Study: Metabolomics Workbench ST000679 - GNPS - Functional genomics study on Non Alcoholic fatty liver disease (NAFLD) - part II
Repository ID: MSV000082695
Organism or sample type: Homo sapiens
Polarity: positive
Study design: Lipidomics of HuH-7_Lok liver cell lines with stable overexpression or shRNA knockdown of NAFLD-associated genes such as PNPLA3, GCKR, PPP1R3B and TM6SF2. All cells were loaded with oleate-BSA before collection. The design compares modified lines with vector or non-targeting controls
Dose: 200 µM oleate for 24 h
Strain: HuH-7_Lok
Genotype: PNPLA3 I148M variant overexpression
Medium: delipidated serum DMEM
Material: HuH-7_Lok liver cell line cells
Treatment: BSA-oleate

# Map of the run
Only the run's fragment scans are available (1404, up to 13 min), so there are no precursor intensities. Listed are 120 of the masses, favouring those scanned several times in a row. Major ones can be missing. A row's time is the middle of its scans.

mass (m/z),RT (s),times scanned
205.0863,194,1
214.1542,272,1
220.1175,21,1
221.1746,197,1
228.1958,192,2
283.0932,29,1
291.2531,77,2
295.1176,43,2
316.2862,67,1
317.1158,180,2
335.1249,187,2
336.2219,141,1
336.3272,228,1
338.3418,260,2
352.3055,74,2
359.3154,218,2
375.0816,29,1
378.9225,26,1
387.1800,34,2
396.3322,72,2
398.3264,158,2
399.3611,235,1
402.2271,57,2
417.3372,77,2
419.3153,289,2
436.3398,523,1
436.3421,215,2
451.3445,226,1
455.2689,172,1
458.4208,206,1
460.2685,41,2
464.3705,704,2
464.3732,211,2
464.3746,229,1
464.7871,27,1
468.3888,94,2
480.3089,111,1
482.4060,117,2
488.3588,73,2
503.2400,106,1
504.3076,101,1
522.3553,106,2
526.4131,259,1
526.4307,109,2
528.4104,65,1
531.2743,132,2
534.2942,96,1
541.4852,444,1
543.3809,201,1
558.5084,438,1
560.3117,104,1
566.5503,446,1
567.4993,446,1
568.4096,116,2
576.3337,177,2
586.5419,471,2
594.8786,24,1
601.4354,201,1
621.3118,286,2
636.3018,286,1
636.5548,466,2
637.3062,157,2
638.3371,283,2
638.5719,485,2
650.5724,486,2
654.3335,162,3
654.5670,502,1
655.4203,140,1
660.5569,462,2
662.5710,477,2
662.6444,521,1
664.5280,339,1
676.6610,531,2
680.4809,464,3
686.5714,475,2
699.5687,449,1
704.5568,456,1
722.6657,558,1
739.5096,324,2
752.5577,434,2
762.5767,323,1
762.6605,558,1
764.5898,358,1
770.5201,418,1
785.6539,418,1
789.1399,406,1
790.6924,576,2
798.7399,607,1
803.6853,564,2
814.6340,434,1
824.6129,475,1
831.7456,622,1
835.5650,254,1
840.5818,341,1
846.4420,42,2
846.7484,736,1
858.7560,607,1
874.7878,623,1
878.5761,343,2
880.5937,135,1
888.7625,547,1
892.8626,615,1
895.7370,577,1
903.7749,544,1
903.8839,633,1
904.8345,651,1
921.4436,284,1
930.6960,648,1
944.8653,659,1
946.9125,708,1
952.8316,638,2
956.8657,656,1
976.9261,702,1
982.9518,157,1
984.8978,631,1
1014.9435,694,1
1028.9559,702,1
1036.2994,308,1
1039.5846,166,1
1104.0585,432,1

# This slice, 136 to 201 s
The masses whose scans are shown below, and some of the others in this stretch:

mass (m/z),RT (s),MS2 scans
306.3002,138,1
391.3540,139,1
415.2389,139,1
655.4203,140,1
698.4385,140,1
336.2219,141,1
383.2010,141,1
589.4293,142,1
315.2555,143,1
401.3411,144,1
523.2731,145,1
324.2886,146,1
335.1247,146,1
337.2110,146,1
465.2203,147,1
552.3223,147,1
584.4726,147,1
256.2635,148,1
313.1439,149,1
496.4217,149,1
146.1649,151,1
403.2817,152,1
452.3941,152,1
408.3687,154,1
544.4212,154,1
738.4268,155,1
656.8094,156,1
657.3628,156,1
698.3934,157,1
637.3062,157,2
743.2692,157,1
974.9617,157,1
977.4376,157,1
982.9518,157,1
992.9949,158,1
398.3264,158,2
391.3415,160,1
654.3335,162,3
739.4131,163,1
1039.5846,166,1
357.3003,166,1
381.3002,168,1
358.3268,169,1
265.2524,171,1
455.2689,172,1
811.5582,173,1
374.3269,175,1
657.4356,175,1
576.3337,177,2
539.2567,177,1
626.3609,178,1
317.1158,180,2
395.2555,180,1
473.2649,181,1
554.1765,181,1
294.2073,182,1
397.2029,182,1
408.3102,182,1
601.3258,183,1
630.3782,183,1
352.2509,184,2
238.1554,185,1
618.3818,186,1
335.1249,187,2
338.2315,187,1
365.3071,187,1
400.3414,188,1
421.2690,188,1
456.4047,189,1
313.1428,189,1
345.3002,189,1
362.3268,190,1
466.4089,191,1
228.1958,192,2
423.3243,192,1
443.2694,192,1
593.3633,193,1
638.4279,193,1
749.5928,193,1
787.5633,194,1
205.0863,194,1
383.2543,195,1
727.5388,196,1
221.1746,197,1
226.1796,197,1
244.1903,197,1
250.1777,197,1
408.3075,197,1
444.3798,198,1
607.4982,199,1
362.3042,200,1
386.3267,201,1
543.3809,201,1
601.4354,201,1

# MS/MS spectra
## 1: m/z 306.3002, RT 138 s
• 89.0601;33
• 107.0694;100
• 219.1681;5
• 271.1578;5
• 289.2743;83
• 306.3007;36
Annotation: Likely formula C17H36O3 ([M+NH4]+, ion C17H40NO3+). Estimated probability 0.95. Class: Organooxygen compounds.
Annotated peaks:
- 306.3007 = C17H40NO3+ (precursor)
- 289.2743 = C17H37O3+ (NH3 lost)
- 107.0694 = C4H11O3+
Structure candidates for C17H36O3 [M+NH4]+, most likely first:
- 2-(2-tridecoxyethoxy)ethanol, CCCCCCCCCCCCCOCCOCCO (44%)
- 2-[2-(11-methyldodecoxy)ethoxy]ethanol, CC(C)CCCCCCCCCCOCCOCCO (3%)
- something else (53%)

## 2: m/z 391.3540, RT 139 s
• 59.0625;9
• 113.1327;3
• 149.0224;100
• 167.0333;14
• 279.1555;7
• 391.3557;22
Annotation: Composition C21H47N2O4+; not identified further. This ion alone may not settle the call.

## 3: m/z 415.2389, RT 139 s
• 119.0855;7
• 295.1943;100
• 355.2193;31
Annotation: Mass differences fit C2H4O2 to 355.2193. Fragments with one fitting formula: 119.0855 C9H11+. Formula: undetermined. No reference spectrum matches.

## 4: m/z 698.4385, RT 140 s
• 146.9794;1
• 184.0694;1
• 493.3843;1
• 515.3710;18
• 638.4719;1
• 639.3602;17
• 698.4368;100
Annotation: Tentative composition C35H66NNaO9P+.
Annotated peaks:
- 698.4368 = C35H66NNaO9P+ (precursor)
- 639.3602 = C32H57NaO9P+ (C3H9N lost)
- 493.3843 = C28H54NaO5+

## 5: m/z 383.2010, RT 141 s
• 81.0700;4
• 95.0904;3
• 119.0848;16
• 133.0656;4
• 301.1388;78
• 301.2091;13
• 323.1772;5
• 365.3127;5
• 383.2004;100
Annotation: Candidate ion formulas, none certain: C17H36O5PS+, score 0.10. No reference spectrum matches.

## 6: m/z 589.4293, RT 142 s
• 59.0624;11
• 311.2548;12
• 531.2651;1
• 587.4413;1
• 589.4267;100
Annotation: Tentatively CCCCCCCCCCCCCCOCCOCCOCCOCCOCCOCCOCCOCCO or a related isomer (C30H62O9, [M+Na]+). Estimated probability 0.63. Class: Organooxygen compounds. This ion alone may not settle the call.
Annotated peaks:
- 589.4267 = C30H62NaO9+ (precursor)
- 311.2548 = C17H36NaO3+

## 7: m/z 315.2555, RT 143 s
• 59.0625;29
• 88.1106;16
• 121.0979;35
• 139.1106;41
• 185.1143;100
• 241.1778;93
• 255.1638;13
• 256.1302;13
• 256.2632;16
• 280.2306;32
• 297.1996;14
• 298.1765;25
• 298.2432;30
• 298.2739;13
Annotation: Composition C18H35O4+; not identified further. This scan alone may not settle the call.

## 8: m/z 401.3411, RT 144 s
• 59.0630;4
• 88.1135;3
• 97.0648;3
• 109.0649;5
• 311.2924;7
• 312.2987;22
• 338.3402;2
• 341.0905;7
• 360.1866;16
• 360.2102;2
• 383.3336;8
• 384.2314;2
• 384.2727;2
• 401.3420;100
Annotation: Tentative composition C27H45O2+.

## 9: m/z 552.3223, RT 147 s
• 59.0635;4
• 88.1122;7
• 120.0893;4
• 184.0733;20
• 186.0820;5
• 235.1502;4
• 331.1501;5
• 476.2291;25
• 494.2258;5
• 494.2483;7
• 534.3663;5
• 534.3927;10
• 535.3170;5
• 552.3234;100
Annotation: Fragments with one fitting formula: 88.1122 C5H14N+. Formula: undetermined. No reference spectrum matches.

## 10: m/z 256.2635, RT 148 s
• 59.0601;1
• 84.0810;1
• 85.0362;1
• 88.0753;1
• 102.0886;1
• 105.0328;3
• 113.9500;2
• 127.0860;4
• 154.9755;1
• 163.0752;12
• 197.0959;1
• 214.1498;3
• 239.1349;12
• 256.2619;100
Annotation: Tentative composition C16H34NO+. This spectrum alone may not be enough to confirm it.

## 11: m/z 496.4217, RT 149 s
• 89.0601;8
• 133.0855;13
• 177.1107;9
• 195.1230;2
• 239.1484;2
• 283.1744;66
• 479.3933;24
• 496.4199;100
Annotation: Likely formula C26H54O7 ([M+NH4]+, ion C26H58NO7+). Estimated probability 0.99. Class: Organooxygen compounds.
Annotated peaks:
- 496.4199 = C26H58NO7+ (precursor)
- 479.3933 = C26H55O7+ (NH3 lost)
- 283.1744 = C12H27O7+

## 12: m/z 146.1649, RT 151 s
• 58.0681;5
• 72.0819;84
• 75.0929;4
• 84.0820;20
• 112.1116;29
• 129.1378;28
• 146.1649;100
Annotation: Level 2: spermidine | C7H19N3 | [M+H]+ | NCCCCNCCCN A positional isomer or stereoisomer could give the same spectrum. Compound class: Organonitrogen compounds.
Annotated peaks:
- 146.1649 = C7H20N3+ (precursor)
- 129.1378 = C7H17N2+ (NH3 lost)
- 72.0819 = C4H10N+ (*CCCCN)

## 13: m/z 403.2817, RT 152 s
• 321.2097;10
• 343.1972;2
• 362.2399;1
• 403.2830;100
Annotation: Composition C23H40NaO4+; not identified further. This ion alone may not settle the call.

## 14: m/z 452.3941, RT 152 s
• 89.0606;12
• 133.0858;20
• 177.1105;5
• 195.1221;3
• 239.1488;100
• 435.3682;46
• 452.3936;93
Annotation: Likely formula C24H50O6 ([M+NH4]+, ion C24H54NO6+). Estimated probability 0.98. Class: Organooxygen compounds.
Annotated peaks:
- 452.3936 = C24H54NO6+ (precursor)
- 435.3682 = C24H51O6+ (NH3 lost)
- 239.1488 = C10H23O6+
Structure candidates for C24H50O6 [M+NH4]+, most likely first:
- CCCCCCCCCCCCCCOCCOCCOCCOCCOCCO (43%)
- CCCCCCCCCCCCC(C)OCCOCCOCCOCCOCCO (in silico) (5%)
- something else (52%)

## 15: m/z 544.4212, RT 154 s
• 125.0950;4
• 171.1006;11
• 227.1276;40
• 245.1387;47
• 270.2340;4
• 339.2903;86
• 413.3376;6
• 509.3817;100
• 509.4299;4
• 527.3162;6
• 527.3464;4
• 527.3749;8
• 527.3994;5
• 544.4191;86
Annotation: Tentative composition C30H58NO7+.
Annotated peaks:
- 544.4191 = C30H58NO7+ (precursor)
- 509.3817 = C30H53O6+ (H2O + NH3 lost)
- 339.2903 = C21H39O3+
- 245.1387 = C12H21O5+
- 227.1276 = C12H19O4+
- 171.1006 = C9H15O3+
- 125.0950 = C8H13O+

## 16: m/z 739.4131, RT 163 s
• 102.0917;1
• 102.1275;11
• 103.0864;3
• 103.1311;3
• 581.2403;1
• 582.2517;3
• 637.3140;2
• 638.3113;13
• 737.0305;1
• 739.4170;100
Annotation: Fragments with one fitting formula: 103.0864 C4H11N2O+, 102.1275 C6H16N+. Formula: undetermined. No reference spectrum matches.

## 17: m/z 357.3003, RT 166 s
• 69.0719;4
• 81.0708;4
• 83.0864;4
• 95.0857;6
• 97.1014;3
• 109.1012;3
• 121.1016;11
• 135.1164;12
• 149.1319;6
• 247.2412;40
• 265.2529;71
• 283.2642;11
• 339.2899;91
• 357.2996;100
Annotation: C21H40O4, seen as [M+H]+: MG 18:1. Class: monoacylglycerol.
Annotated peaks:
- 357.2996 = C21H41O4+ (precursor)
- 339.2899 = C21H39O3+ (H2O lost)
- 283.2642 = C18H35O2+ (C3H6O2 lost)
- 265.2529 = C18H33O+ (C3H8O3 lost)
- 247.2412 = C18H31+
- 149.1319 = C11H17+
- 135.1164 = C10H15+
- 121.1016 = C9H13+
- 109.1012 = C8H13+
- 97.1014 = C7H13+
- 95.0857 = C7H11+
- 83.0864 = C6H11+
- 81.0708 = C6H9+

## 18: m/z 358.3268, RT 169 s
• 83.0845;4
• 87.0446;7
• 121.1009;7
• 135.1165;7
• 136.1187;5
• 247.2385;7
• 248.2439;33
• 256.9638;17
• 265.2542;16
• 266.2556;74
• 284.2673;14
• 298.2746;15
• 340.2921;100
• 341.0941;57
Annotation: Fragments with one fitting formula: 135.1165 C10H15+, 121.1009 C9H13+, 87.0446 C4H7O2+. Formula: undetermined. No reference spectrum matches.

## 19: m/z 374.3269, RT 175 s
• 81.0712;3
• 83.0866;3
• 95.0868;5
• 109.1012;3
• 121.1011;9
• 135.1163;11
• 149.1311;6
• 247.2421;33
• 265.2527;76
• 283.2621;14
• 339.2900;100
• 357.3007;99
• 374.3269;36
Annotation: Lipid MG 18:1 (C21H40O4, [M+NH4]+); chains and positions are not fixed. Estimated probability 0.91.
Annotated peaks:
- 374.3269 = C21H44NO4+ (precursor)
- 357.3007 = C21H41O4+ (NH3 lost)
- 339.2900 = C21H39O3+ (H2O + NH3 lost)
- 283.2621 = C18H35O2+ (C3H9NO2 lost)
- 265.2527 = C18H33O+
- 247.2421 = C18H31+
- 135.1163 = C10H15+
- 121.1011 = C9H13+

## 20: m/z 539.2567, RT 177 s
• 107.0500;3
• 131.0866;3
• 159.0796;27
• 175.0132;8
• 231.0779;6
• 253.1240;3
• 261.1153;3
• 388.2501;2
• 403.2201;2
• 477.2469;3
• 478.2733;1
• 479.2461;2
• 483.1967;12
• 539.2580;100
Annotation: Fragments with one fitting formula: 131.0866 C10H11+, 107.0500 C7H7O+. Formula: undetermined. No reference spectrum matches.

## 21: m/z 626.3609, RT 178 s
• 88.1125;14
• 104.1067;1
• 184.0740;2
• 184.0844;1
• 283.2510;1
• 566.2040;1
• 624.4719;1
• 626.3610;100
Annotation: Fragments with one fitting formula: 104.1067 C5H14NO+, 88.1125 C5H14N+. Formula: undetermined. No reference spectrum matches.

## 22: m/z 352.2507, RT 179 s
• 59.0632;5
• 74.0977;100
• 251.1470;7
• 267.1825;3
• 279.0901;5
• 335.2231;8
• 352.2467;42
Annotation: Tentative composition C20H34NO4+. This scan alone may not settle the call.

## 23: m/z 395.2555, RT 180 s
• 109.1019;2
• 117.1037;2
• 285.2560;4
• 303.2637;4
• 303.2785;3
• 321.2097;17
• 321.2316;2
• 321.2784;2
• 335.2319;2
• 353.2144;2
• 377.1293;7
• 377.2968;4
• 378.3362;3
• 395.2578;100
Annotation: Fragments with one fitting formula: 109.1019 C8H13+. Formula: undetermined. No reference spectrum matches.

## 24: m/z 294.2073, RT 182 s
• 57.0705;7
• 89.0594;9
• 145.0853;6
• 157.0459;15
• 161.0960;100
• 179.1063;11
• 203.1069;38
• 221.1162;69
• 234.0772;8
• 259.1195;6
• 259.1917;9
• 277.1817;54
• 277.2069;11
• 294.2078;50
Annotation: Composition C17H28NO3+; not identified further. Estimated probability 1.00.
Annotated peaks:
- 294.2078 = C17H28NO3+ (precursor)
- 277.1817 = C17H25O3+ (NH3 lost)
- 221.1162 = C13H17O3+ (C4H11N lost)
- 179.1063 = C11H15O2+
- 161.0960 = C11H13O+
- 145.0853 = C7H13O3+
- 57.0705 = C4H9+

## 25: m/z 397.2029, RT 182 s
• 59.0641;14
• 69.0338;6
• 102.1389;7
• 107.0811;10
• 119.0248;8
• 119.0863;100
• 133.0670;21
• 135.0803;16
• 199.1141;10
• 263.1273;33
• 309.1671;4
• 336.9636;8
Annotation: Fragments with one fitting formula: 119.0863 C9H11+, 107.0811 C3H11N2O2+. Formula: undetermined. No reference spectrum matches.

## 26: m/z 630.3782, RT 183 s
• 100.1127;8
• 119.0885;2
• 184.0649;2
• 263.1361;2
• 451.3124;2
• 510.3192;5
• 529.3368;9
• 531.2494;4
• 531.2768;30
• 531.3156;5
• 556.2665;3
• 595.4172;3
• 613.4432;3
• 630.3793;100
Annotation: Fragments with one fitting formula: 100.1127 C6H14N+. Candidate ion formulas, none certain: C32H57NO9P+, score 0.16. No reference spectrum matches.

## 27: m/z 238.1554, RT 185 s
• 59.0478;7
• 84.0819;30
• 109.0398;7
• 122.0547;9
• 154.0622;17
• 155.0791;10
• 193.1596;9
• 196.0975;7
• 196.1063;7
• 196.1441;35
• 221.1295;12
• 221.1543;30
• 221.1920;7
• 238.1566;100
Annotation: Likely formula C12H19N3O2 ([M+H]+, ion C12H20N3O2+).

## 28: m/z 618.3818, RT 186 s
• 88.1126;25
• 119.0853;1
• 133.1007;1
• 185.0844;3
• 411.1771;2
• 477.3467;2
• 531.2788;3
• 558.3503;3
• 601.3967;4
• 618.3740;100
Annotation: Fragments with one fitting formula: 133.1007 C10H13+, 88.1126 C5H14N+. Formula: undetermined. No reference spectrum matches.

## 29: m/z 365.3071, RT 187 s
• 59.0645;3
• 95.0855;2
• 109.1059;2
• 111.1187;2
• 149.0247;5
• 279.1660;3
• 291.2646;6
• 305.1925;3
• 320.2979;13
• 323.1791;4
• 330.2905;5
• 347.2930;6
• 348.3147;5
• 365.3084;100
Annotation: Fragments with one fitting formula: 95.0855 C7H11+. Formula: undetermined. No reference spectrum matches.

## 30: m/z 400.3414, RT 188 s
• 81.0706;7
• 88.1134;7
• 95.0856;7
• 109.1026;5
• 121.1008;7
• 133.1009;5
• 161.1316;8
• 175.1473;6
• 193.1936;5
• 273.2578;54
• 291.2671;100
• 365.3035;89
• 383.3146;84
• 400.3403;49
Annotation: Composition C23H46NO4+; not identified further. Estimated probability 1.00.
Annotated peaks:
- 400.3403 = C23H46NO4+ (precursor)
- 383.3146 = C23H43O4+ (NH3 lost)
- 365.3035 = C23H41O3+ (H2O + NH3 lost)
- 291.2671 = C20H35O+
- 273.2578 = C20H33+
- 175.1473 = C13H19+
- 161.1316 = C12H17+
- 133.1009 = C10H13+
- 121.1008 = C9H13+
- 95.0856 = C7H11+
- 81.0706 = C6H9+

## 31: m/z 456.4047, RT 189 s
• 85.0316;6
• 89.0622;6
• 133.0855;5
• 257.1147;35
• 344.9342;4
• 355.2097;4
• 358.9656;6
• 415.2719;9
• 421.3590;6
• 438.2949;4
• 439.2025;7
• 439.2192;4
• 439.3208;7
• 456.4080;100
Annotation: Tentative composition C27H54NO4+.

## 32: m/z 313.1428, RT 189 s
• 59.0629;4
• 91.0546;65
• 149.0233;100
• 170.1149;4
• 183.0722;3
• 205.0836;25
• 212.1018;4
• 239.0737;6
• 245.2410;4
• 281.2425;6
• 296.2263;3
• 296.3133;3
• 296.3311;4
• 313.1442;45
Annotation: [M+H]+ of C19H20O4; probably Benzyl butyl phthalate, CCCCOC(=O)c1ccccc1C(=O)OCc1ccccc1 or a near isomer. Estimated probability 0.77. Class: Benzene and substituted derivatives. This scan alone may not settle the call.
Annotated peaks:
- 313.1442 = C19H21O4+ (precursor)
- 149.0233 = C8H5O3+
- 91.0546 = C7H7+

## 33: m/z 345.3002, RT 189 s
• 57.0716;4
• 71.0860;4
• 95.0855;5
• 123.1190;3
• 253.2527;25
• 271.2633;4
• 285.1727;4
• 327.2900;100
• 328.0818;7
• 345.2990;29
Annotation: Composition C20H41O4+; not identified further. Estimated probability 1.00. Class: Glycerolipids.
Annotated peaks:
- 345.2990 = C20H41O4+ (precursor)
- 327.2900 = C20H39O3+ (H2O lost)
- 271.2633 = C17H35O2+ (C3H6O2 lost)
- 253.2527 = C17H33O+ (C3H8O3 lost)
- 95.0855 = C7H11+

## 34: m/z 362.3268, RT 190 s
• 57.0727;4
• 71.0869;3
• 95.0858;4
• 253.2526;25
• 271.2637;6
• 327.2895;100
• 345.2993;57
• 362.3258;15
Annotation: Probably MG 17:0, C20H40O4, as [M+NH4]+. Estimated probability 0.83.
Annotated peaks:
- 362.3258 = C20H44NO4+ (precursor)
- 345.2993 = C20H41O4+ (NH3 lost)
- 327.2895 = C20H39O3+ (H2O + NH3 lost)
- 271.2637 = C17H35O2+ (C3H9NO2 lost)
- 253.2526 = C17H33O+

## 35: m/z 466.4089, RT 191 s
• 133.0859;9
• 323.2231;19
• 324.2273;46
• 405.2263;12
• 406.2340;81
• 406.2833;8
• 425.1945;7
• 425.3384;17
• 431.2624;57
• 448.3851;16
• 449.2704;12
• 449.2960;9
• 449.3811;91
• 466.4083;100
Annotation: Tentatively CCCCCCCCCCCCCCCOCCOCCOCCOCCOCCO or a related isomer (C25H52O6, [M+NH4]+).

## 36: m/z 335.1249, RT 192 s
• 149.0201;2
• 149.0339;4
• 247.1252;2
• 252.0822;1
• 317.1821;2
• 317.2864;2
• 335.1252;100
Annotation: Elutes with scan 32, and together they fit one molecule, C19H20O4, as [M+H]+ there and [M+Na]+ here. The ion is then C19H20NaO4+.

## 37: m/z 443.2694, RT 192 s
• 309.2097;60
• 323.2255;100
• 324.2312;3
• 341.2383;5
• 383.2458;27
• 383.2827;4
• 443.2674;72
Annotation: Mass differences fit C2H4O2 to 383.2458. Candidate ion formulas, none certain: C20H45O6P2+, score 0.10. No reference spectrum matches.

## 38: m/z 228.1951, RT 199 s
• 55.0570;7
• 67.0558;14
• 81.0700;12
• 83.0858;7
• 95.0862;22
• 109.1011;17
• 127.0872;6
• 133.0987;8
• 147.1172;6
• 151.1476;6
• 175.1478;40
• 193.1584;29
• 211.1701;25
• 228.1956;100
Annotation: Composition C13H26NO2+; not identified further. Estimated probability 0.95. Class: Fatty Acyls. This scan alone may not settle the call.
Annotated peaks:
- 228.1956 = C13H26NO2+ (precursor)
- 211.1701 = C13H23O2+ (NH3 lost)
- 193.1584 = C13H21O+ (H2O + NH3 lost)
- 175.1478 = C13H19+ (2 H2O + NH3 lost)
- 151.1476 = C11H19+ (C2H7NO2 lost)
- 147.1172 = C11H15+
- 109.1011 = C8H13+
- 95.0862 = C7H11+
- 83.0858 = C6H11+
- 81.0700 = C6H9+

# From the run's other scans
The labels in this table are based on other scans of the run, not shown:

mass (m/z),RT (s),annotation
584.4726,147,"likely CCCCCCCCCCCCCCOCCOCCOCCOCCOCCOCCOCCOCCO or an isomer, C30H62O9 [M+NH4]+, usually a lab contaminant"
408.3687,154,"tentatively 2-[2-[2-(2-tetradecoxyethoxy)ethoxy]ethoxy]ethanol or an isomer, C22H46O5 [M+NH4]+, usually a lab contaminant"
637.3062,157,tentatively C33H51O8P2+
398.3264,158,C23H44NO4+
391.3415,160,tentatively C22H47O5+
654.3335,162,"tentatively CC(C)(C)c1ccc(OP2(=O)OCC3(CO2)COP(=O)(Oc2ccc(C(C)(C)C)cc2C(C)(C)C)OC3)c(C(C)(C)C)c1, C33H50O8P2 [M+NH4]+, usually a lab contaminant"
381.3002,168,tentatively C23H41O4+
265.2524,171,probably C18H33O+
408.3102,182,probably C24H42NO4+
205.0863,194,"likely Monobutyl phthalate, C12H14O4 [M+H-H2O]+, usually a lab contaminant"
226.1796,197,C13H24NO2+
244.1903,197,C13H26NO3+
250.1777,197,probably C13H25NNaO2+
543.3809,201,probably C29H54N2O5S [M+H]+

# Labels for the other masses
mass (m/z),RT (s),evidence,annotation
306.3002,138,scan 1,"probably C17H36O3 [M+NH4]+, in a PEG-type series, so probably a contaminant"
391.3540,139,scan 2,probably C21H47N2O4+
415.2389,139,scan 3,unlabelled
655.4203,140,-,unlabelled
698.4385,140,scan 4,tentatively C35H66NNaO9P+
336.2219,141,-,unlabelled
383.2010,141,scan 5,unlabelled
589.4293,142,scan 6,"tentatively CCCCCCCCCCCCCCOCCOCCOCCOCCOCCOCCOCCOCCO or an isomer, C30H62O9 [M+Na]+, usually a lab contaminant"
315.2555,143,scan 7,probably C18H35O4+
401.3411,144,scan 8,tentatively C27H45O2+
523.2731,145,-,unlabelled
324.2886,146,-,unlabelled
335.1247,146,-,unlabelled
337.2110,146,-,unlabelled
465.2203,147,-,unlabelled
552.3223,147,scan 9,unlabelled
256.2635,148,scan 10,tentatively C16H34NO+
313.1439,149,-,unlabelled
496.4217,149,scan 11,"probably C26H54O7 [M+NH4]+, in a PEG-type series, so probably a contaminant"
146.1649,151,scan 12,"putatively spermidine, C7H19N3 [M+H]+"
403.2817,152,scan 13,probably C23H40NaO4+
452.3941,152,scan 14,"probably C24H50O6 [M+NH4]+, in a PEG-type series, so probably a contaminant"
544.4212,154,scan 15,tentatively C30H58NO7+
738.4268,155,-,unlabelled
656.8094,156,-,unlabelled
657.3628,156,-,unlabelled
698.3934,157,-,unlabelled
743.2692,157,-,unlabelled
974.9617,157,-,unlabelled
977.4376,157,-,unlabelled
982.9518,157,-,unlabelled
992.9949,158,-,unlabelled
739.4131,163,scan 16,unlabelled
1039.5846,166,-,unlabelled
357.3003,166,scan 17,"putatively MG 18:1, C21H40O4 [M+H]+"
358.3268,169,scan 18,unlabelled
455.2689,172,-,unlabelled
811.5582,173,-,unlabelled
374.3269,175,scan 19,"MG 18:1, C21H40O4 [M+NH4]+"
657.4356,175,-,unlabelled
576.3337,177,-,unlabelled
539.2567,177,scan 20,unlabelled
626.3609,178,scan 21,unlabelled
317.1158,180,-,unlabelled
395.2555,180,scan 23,unlabelled
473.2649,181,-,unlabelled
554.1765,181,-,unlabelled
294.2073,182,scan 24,C17H28NO3+
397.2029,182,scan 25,unlabelled
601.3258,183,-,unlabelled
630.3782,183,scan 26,unlabelled
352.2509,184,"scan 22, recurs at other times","tentatively C20H34NO4+ (perhaps background, or a peak's tail)"
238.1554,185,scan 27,probably C12H19N3O2 [M+H]+
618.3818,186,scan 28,unlabelled
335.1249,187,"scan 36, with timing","probably [M+Na]+ of the molecule that gives 313.1428 (likely Benzyl butyl phthalate or an isomer), usually a lab contaminant"
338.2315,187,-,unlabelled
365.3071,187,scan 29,unlabelled
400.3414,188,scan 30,C23H46NO4+
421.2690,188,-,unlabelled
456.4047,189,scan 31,tentatively C27H54NO4+
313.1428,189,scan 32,"likely Benzyl butyl phthalate or an isomer, C19H20O4 [M+H]+, usually a lab contaminant"
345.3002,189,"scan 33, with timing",probably [M+H]+ of the molecule that gives 362.3268 (likely MG 17:0)
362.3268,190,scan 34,"likely MG 17:0, C20H40O4 [M+NH4]+"
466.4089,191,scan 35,"tentatively CCCCCCCCCCCCCCCOCCOCCOCCOCCOCCO or an isomer, C25H52O6 [M+NH4]+, usually a lab contaminant"
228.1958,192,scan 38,probably C13H26NO2+
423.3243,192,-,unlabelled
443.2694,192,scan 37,unlabelled
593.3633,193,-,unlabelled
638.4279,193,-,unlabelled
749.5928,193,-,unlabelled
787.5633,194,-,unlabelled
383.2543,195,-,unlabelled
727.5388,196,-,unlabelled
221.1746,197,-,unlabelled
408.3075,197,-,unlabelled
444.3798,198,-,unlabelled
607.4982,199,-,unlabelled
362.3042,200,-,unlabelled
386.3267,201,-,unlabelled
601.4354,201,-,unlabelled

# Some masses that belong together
- At 189 s, 2 masses probably come from one molecule, likely Benzyl butyl phthalate or an isomer (C19H20O4), usually a lab contaminant: 313.1428 [M+H]+ and 335.1249 [M+Na]+.
- At 190 s, 2 masses probably come from one molecule, likely MG 17:0 (C20H40O4): 362.3268 [M+NH4]+ and 345.3002 [M+H]+.